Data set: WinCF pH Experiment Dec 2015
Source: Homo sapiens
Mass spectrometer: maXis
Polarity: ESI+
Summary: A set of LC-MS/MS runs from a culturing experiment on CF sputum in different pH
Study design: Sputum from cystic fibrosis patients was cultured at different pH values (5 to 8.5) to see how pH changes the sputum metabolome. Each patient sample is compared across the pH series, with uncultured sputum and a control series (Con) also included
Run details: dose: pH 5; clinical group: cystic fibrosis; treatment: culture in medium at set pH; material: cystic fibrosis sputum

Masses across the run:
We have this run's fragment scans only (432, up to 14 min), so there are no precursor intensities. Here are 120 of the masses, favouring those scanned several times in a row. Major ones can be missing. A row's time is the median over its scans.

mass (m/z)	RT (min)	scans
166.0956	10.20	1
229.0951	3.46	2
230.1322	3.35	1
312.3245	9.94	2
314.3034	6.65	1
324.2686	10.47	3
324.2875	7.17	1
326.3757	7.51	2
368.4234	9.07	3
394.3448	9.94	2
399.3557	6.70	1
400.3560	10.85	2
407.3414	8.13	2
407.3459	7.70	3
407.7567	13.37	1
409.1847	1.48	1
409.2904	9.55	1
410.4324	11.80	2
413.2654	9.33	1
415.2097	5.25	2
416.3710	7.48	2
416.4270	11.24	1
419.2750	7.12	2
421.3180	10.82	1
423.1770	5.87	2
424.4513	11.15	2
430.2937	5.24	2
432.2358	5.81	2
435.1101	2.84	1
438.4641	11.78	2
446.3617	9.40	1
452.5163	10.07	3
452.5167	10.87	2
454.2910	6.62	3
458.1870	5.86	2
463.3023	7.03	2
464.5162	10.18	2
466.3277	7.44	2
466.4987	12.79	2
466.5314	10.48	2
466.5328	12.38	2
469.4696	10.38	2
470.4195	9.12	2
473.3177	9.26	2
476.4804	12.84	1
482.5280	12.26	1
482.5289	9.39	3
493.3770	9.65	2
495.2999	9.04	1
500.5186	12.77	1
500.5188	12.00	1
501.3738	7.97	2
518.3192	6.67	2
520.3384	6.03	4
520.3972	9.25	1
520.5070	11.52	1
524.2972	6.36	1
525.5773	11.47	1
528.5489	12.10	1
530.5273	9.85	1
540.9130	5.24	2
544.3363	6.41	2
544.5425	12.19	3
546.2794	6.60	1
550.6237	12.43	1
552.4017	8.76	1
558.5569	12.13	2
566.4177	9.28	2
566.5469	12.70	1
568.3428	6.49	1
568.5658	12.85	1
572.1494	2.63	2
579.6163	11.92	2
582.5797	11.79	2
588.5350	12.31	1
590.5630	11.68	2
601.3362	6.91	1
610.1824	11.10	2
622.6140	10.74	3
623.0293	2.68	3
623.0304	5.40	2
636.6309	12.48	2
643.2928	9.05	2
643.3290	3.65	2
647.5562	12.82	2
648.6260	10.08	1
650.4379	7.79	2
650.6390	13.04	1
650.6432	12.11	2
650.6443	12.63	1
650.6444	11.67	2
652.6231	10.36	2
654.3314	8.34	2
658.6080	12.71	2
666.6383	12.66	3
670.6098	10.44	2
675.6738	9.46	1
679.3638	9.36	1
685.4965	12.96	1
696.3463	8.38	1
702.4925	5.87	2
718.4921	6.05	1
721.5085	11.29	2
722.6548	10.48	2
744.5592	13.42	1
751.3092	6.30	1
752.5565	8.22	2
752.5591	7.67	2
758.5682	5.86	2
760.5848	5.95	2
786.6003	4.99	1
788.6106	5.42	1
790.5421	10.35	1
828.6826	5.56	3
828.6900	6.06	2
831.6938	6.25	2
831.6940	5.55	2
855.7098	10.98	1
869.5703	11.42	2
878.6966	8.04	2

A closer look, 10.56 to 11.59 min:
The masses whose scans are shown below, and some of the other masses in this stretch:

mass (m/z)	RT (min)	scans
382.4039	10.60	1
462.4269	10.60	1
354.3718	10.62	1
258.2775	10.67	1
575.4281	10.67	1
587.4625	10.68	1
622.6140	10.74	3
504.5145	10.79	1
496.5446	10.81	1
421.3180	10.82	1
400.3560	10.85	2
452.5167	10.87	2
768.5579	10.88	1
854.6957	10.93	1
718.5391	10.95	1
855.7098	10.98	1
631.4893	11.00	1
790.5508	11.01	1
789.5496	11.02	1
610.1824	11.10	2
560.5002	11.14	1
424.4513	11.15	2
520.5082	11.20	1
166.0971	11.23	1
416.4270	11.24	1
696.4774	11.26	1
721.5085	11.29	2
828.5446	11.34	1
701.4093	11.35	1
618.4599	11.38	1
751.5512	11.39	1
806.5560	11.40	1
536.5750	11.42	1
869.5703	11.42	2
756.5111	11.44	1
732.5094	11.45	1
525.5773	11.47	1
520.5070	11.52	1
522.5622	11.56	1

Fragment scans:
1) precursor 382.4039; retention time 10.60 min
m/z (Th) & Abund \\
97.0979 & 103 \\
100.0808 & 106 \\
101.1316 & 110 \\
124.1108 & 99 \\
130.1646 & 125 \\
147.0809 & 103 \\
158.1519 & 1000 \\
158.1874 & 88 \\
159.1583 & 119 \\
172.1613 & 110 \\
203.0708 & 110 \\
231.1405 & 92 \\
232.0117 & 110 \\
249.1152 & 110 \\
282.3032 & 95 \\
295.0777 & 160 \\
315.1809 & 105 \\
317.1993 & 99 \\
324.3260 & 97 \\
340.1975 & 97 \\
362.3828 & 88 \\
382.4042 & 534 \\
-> Tentative composition C25H52NO+. This scan alone may not settle the call. Some main peaks are unassigned, so the spectrum may be mixed.

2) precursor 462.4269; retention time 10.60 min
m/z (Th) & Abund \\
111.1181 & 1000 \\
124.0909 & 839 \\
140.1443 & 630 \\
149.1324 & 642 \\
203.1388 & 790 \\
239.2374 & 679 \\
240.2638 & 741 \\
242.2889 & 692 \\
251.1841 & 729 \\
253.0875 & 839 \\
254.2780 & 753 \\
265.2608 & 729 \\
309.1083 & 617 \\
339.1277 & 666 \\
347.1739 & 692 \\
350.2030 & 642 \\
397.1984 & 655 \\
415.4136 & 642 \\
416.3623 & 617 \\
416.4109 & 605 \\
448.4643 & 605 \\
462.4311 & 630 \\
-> Tentative composition C28H57NNaO2+. Another ion of the same compound would help confirm this. Some main peaks are unassigned, so the spectrum may be mixed.

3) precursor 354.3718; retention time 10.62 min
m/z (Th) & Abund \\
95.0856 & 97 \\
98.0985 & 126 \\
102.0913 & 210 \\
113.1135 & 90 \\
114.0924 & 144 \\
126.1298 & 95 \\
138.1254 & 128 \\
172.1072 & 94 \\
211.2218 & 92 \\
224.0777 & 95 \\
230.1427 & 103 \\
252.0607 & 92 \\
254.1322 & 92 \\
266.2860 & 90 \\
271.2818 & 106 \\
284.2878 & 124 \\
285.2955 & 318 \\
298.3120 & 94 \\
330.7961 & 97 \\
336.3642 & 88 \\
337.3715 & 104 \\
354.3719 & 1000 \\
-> Tentative composition C23H48NO+. This scan alone may not settle the call.

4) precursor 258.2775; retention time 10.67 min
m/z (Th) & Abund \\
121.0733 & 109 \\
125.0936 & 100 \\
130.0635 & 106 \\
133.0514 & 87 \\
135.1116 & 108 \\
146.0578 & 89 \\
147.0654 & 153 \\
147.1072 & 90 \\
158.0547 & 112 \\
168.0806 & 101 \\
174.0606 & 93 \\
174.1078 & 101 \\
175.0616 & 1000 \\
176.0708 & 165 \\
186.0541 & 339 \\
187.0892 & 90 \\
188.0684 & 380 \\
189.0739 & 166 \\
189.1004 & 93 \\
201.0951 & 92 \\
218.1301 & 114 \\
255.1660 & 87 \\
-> Tentative composition C16H36NO+. Some main peaks are unassigned, so the spectrum may be mixed.

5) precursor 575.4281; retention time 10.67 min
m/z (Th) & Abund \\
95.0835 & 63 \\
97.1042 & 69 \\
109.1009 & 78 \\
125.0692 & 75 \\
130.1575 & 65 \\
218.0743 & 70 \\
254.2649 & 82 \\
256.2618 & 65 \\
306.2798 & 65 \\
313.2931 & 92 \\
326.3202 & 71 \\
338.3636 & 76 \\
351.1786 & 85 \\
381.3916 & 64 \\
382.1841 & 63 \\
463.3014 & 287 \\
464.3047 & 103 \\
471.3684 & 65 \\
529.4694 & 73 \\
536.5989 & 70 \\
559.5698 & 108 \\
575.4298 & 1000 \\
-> Fragments with one fitting formula: 130.1575 C8H20N+, 109.1009 C8H13+. Formula: undetermined. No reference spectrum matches.

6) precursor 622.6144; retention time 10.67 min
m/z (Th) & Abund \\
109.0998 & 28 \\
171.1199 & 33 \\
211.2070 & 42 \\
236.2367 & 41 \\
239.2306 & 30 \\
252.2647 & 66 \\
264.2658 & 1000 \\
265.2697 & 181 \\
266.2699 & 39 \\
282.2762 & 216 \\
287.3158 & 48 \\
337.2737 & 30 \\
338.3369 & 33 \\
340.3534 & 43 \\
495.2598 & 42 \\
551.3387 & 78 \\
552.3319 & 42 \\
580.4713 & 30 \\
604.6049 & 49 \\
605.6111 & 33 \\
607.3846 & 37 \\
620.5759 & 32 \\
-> Ion C40H80NO3+, likely [M+H]+ of C40H79NO3; structure open. This scan alone may not settle the call.
Assigned peaks: 236.2367 C16H30N+ | 264.2658 C18H34N+ | 282.2762 C18H36NO+

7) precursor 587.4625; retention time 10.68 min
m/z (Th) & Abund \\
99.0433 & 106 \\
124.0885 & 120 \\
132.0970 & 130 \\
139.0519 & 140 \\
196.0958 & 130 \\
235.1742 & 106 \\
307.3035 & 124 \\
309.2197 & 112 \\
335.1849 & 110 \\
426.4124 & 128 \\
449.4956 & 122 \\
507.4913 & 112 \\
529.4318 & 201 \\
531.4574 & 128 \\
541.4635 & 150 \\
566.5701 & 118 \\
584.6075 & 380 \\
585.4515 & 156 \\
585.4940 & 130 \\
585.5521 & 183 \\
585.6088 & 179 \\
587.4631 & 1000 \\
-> Tentative composition C37H63O5+. Some main peaks are unassigned, so the spectrum may be mixed.

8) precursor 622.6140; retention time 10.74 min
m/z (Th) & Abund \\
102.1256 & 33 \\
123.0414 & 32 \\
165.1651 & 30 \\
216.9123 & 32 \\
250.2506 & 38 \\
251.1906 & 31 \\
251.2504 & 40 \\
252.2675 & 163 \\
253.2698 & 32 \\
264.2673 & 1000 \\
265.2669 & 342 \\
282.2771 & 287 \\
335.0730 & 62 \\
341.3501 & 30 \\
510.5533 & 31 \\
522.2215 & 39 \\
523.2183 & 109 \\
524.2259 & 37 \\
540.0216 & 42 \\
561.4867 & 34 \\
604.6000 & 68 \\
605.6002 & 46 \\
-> Tentatively the lipid Cer 40:1;O2 (C40H79NO3, [M+H]+).
Assigned peaks: 252.2675 C17H34N+ | 264.2673 C18H34N+ | 282.2771 C18H36NO+ | 604.6000 C40H78NO2+ (H2O lost)

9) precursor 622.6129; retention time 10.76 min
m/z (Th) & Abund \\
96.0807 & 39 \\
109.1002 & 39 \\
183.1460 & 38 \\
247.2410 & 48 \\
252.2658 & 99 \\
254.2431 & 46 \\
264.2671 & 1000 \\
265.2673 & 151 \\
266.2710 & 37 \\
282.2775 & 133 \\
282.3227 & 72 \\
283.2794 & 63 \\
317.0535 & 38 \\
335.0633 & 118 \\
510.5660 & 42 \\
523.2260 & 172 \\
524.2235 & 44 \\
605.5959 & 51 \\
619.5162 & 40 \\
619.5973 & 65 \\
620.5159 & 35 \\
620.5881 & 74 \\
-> [M+H]+ of Cer 18:1;O2/22:0, C40H79NO3 (rule-based lipid annotation).
Assigned peaks: 247.2410 C18H31+ | 252.2658 C17H34N+ | 264.2671 C18H34N+ | 282.2775 C18H36NO+

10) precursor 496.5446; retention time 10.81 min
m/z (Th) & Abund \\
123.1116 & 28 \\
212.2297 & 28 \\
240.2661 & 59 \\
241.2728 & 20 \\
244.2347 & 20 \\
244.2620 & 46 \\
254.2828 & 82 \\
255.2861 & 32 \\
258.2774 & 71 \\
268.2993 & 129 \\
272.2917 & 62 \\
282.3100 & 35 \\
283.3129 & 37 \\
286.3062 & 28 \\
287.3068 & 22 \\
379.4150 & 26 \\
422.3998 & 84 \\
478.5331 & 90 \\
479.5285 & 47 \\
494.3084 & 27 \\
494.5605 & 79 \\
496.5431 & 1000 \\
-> Neutral losses: H2O to 478.5331. Formula: undetermined. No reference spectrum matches.

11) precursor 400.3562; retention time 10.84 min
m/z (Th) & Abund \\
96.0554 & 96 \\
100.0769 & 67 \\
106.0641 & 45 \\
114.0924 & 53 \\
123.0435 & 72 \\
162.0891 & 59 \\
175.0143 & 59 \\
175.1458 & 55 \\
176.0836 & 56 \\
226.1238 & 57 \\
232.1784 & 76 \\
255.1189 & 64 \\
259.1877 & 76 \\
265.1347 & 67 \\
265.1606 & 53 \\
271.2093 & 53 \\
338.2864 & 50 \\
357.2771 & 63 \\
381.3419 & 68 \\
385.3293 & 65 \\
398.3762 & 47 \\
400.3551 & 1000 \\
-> Tentative composition C27H46NO+. This scan alone may not settle the call.

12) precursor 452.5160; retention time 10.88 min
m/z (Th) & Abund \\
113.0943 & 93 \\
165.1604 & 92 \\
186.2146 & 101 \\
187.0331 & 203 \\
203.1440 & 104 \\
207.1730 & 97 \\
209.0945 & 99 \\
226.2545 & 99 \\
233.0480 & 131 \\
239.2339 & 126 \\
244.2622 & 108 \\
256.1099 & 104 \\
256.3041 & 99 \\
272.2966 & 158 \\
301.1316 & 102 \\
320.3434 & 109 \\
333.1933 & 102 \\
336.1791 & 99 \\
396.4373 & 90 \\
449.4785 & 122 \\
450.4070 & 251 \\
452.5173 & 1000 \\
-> Tentative composition C31H66N+. Some main peaks are unassigned, so the spectrum may be mixed.

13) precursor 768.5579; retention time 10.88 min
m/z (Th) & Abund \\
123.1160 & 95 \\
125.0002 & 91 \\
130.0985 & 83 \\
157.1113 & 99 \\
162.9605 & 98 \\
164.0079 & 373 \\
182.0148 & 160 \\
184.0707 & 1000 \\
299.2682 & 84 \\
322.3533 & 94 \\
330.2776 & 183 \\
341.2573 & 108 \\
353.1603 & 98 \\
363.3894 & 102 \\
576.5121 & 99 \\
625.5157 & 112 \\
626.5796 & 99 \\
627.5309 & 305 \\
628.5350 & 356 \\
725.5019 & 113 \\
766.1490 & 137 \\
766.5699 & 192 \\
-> Fragments with one fitting formula: 123.1160 C9H15+. Formula: undetermined. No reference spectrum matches.

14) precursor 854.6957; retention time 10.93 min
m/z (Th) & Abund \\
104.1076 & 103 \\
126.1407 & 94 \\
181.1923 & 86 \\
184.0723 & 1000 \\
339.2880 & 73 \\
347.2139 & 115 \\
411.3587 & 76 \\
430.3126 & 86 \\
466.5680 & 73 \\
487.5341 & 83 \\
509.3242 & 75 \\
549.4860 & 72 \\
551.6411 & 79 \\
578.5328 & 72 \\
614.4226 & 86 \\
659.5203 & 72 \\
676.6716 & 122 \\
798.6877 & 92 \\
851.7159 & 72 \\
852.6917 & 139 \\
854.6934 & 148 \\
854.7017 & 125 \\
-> ether phosphatidylcholine; PC O-42:3; C50H96NO7P; [M+H]+.
Assigned peaks: 104.1076 C5H14NO+ | 339.2880 C21H39O3+ | 411.3587 C29H47O+ | 549.4860 C35H65O4+ | 676.6716 C48H86N+ | 854.7017 C50H97NO7P+ precursor

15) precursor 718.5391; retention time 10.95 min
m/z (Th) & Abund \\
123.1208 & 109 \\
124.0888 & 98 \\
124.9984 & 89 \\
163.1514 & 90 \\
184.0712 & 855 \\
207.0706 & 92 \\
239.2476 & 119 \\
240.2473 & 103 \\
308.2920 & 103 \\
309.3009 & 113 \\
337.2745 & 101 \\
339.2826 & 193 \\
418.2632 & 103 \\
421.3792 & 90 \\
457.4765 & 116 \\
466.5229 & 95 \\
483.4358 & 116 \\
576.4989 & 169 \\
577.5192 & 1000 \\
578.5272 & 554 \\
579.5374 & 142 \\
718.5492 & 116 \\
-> Composition C39H77NO8P+; not identified further. This scan alone may not settle the call.
Assigned peaks: 124.9984 C2H6O4P+ | 308.2920 C20H38NO+ | 421.3792 C24H54O3P+ | 457.4765 C33H61+ | 483.4358 C30H59O4+ | 576.4989 C36H66NO4+ | 577.5192 C37H69O4+ (C2H8NO4P lost) | 578.5272 C33H73NO4P+ (C6H4O4 lost)

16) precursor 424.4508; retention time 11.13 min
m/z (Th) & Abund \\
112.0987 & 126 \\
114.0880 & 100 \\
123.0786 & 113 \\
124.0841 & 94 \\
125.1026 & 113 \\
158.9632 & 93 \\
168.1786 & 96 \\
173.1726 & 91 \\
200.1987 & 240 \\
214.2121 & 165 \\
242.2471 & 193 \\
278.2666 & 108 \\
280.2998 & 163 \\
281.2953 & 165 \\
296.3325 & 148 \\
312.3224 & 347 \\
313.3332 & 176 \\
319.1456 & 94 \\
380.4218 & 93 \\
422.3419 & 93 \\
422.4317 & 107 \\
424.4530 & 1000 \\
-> Tentative composition C28H58NO+. This scan alone may not settle the call.

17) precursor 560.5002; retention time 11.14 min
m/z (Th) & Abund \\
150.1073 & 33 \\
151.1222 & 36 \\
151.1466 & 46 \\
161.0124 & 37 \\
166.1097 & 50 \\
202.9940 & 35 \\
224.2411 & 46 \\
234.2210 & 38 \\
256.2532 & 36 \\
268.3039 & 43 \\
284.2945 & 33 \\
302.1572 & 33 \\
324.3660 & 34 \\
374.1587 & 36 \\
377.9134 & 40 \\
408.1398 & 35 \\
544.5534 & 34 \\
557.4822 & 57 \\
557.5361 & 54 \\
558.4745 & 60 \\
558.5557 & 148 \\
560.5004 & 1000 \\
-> Composition C34H67NNaO3+; not identified further. Another ion of the same compound would help confirm this.

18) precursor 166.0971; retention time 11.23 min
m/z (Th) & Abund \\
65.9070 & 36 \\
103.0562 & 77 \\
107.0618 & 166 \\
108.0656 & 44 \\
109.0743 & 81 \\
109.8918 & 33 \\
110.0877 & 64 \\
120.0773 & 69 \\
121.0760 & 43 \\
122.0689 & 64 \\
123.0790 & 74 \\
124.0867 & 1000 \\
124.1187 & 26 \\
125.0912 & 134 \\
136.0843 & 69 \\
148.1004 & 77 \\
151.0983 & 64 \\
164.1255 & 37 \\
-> Ion C8H12N3O+, likely [M+H]+ of C8H11N3O; structure open. This scan alone may not settle the call.
Assigned peaks: 121.0760 C7H9N2+ (CH3NO lost) | 124.0867 C6H10N3+ (C2H2O lost)

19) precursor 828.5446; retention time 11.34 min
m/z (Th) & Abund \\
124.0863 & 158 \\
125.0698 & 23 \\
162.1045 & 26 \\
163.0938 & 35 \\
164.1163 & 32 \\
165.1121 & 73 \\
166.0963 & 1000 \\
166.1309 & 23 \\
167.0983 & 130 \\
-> Tentatively the lipid PC 38:6 (C46H80NO8P, [M+Na]+). Another ion of the same compound would help confirm this.
Assigned peaks: 165.1121 C7H17O4+

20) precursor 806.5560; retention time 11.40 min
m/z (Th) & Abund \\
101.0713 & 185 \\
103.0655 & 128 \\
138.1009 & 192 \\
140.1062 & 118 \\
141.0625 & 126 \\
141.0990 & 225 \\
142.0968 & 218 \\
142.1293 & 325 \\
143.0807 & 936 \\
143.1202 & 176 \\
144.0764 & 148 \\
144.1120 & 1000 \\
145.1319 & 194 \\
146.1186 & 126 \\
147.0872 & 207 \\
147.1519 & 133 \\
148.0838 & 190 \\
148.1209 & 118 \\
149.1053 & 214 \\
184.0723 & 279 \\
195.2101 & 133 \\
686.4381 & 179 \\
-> Fragments with one fitting formula: 144.1120 C6H14N3O+, 143.0807 C6H11N2O2+, 101.0713 C4H9N2O+. Formula: undetermined. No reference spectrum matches.

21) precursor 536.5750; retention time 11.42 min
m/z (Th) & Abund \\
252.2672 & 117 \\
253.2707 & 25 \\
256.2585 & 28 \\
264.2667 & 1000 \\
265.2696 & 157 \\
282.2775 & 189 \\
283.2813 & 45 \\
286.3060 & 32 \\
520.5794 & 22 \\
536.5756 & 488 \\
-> Tentative formulas, best first: C36H74NO+, score 0.47. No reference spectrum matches.

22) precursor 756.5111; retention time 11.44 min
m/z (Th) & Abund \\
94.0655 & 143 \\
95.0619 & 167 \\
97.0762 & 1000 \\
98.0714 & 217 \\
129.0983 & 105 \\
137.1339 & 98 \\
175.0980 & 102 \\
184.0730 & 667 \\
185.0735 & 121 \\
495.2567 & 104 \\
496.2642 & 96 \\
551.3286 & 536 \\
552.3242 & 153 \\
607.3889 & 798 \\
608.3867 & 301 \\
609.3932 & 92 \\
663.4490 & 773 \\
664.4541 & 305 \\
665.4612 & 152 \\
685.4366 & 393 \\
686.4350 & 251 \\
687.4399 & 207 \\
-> Tentative composition C41H75NO9P+.
Assigned peaks: 94.0655 C6H8N+ | 175.0980 C11H13NO+• | 496.2642 C22H43NO9P+ | 551.3286 C27H52O9P+ | 552.3242 C26H51NO9P+ | 608.3867 C30H59NO9P+ (C11H16 lost) | 685.4366 C37H66O9P+ (C4H9N lost) | 686.4350 C36H65NO9P+ (C5H10 lost) | 687.4399 C36H66NO9P+•

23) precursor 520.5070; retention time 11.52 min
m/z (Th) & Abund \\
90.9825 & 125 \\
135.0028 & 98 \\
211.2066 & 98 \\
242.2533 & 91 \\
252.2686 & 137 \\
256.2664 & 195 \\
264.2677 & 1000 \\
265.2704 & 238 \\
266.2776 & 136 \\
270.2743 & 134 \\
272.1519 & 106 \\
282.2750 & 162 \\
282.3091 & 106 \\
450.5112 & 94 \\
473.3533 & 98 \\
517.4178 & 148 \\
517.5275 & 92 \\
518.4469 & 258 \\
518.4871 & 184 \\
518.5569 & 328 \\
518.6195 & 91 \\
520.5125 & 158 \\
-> The fragments point to ceramide: Cer 18:1;O2/16:0, C34H67NO3, [M+H-H2O]+.
Assigned peaks: 252.2686 C17H34N+ | 264.2677 C18H34N+ | 520.5125 C34H66NO2+ precursor

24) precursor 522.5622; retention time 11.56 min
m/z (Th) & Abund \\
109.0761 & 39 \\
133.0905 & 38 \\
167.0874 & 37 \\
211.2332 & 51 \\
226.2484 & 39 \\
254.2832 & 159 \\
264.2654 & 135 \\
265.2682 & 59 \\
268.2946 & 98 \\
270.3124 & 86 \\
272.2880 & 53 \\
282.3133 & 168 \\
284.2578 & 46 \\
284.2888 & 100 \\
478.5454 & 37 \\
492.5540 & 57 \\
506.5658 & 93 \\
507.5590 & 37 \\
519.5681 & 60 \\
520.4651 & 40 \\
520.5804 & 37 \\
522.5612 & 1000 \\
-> Neutral losses: CH2O to 492.5540. Fragments with one fitting formula: 109.0761 C6H9N2+. Formula: undetermined. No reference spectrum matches.

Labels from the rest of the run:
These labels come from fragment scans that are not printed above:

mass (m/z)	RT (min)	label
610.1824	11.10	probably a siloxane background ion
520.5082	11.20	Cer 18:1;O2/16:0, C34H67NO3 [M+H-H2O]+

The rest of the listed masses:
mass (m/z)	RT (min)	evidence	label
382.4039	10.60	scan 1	tentatively C25H52NO+ (the spectrum may be mixed)
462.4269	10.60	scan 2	tentatively C28H57NNaO2+ (the spectrum may be mixed)
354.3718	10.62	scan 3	tentatively C23H48NO+
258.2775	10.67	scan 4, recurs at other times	tentatively C16H36NO+ (the spectrum may be mixed) (perhaps background, or a peak's tail)
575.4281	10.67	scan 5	unassigned
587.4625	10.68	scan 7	tentatively C37H63O5+ (the spectrum may be mixed)
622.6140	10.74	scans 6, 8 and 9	Cer 18:1;O2/22:0, C40H79NO3 [M+H]+
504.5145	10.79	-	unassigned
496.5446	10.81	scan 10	unassigned
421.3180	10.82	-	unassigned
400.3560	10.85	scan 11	tentatively C27H46NO+
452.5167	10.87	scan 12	tentatively C31H66N+ (the spectrum may be mixed)
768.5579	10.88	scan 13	unassigned
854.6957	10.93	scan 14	PC O-42:3, C50H96NO7P [M+H]+
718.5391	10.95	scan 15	probably C39H77NO8P+
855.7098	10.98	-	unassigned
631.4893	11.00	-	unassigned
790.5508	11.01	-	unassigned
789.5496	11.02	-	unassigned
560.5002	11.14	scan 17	probably C34H67NNaO3+
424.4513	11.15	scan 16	tentatively C28H58NO+
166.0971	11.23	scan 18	probably C8H11N3O [M+H]+
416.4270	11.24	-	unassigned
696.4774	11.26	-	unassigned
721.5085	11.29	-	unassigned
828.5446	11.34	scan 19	tentatively PC 38:6, C46H80NO8P [M+Na]+
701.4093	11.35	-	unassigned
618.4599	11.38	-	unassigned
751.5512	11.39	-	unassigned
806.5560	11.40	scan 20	unassigned
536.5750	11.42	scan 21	unassigned
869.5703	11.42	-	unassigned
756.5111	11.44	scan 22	tentatively C41H75NO9P+
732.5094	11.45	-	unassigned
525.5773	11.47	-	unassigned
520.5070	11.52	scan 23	Cer 18:1;O2/16:0, C34H67NO3 [M+H-H2O]+
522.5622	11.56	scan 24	unassigned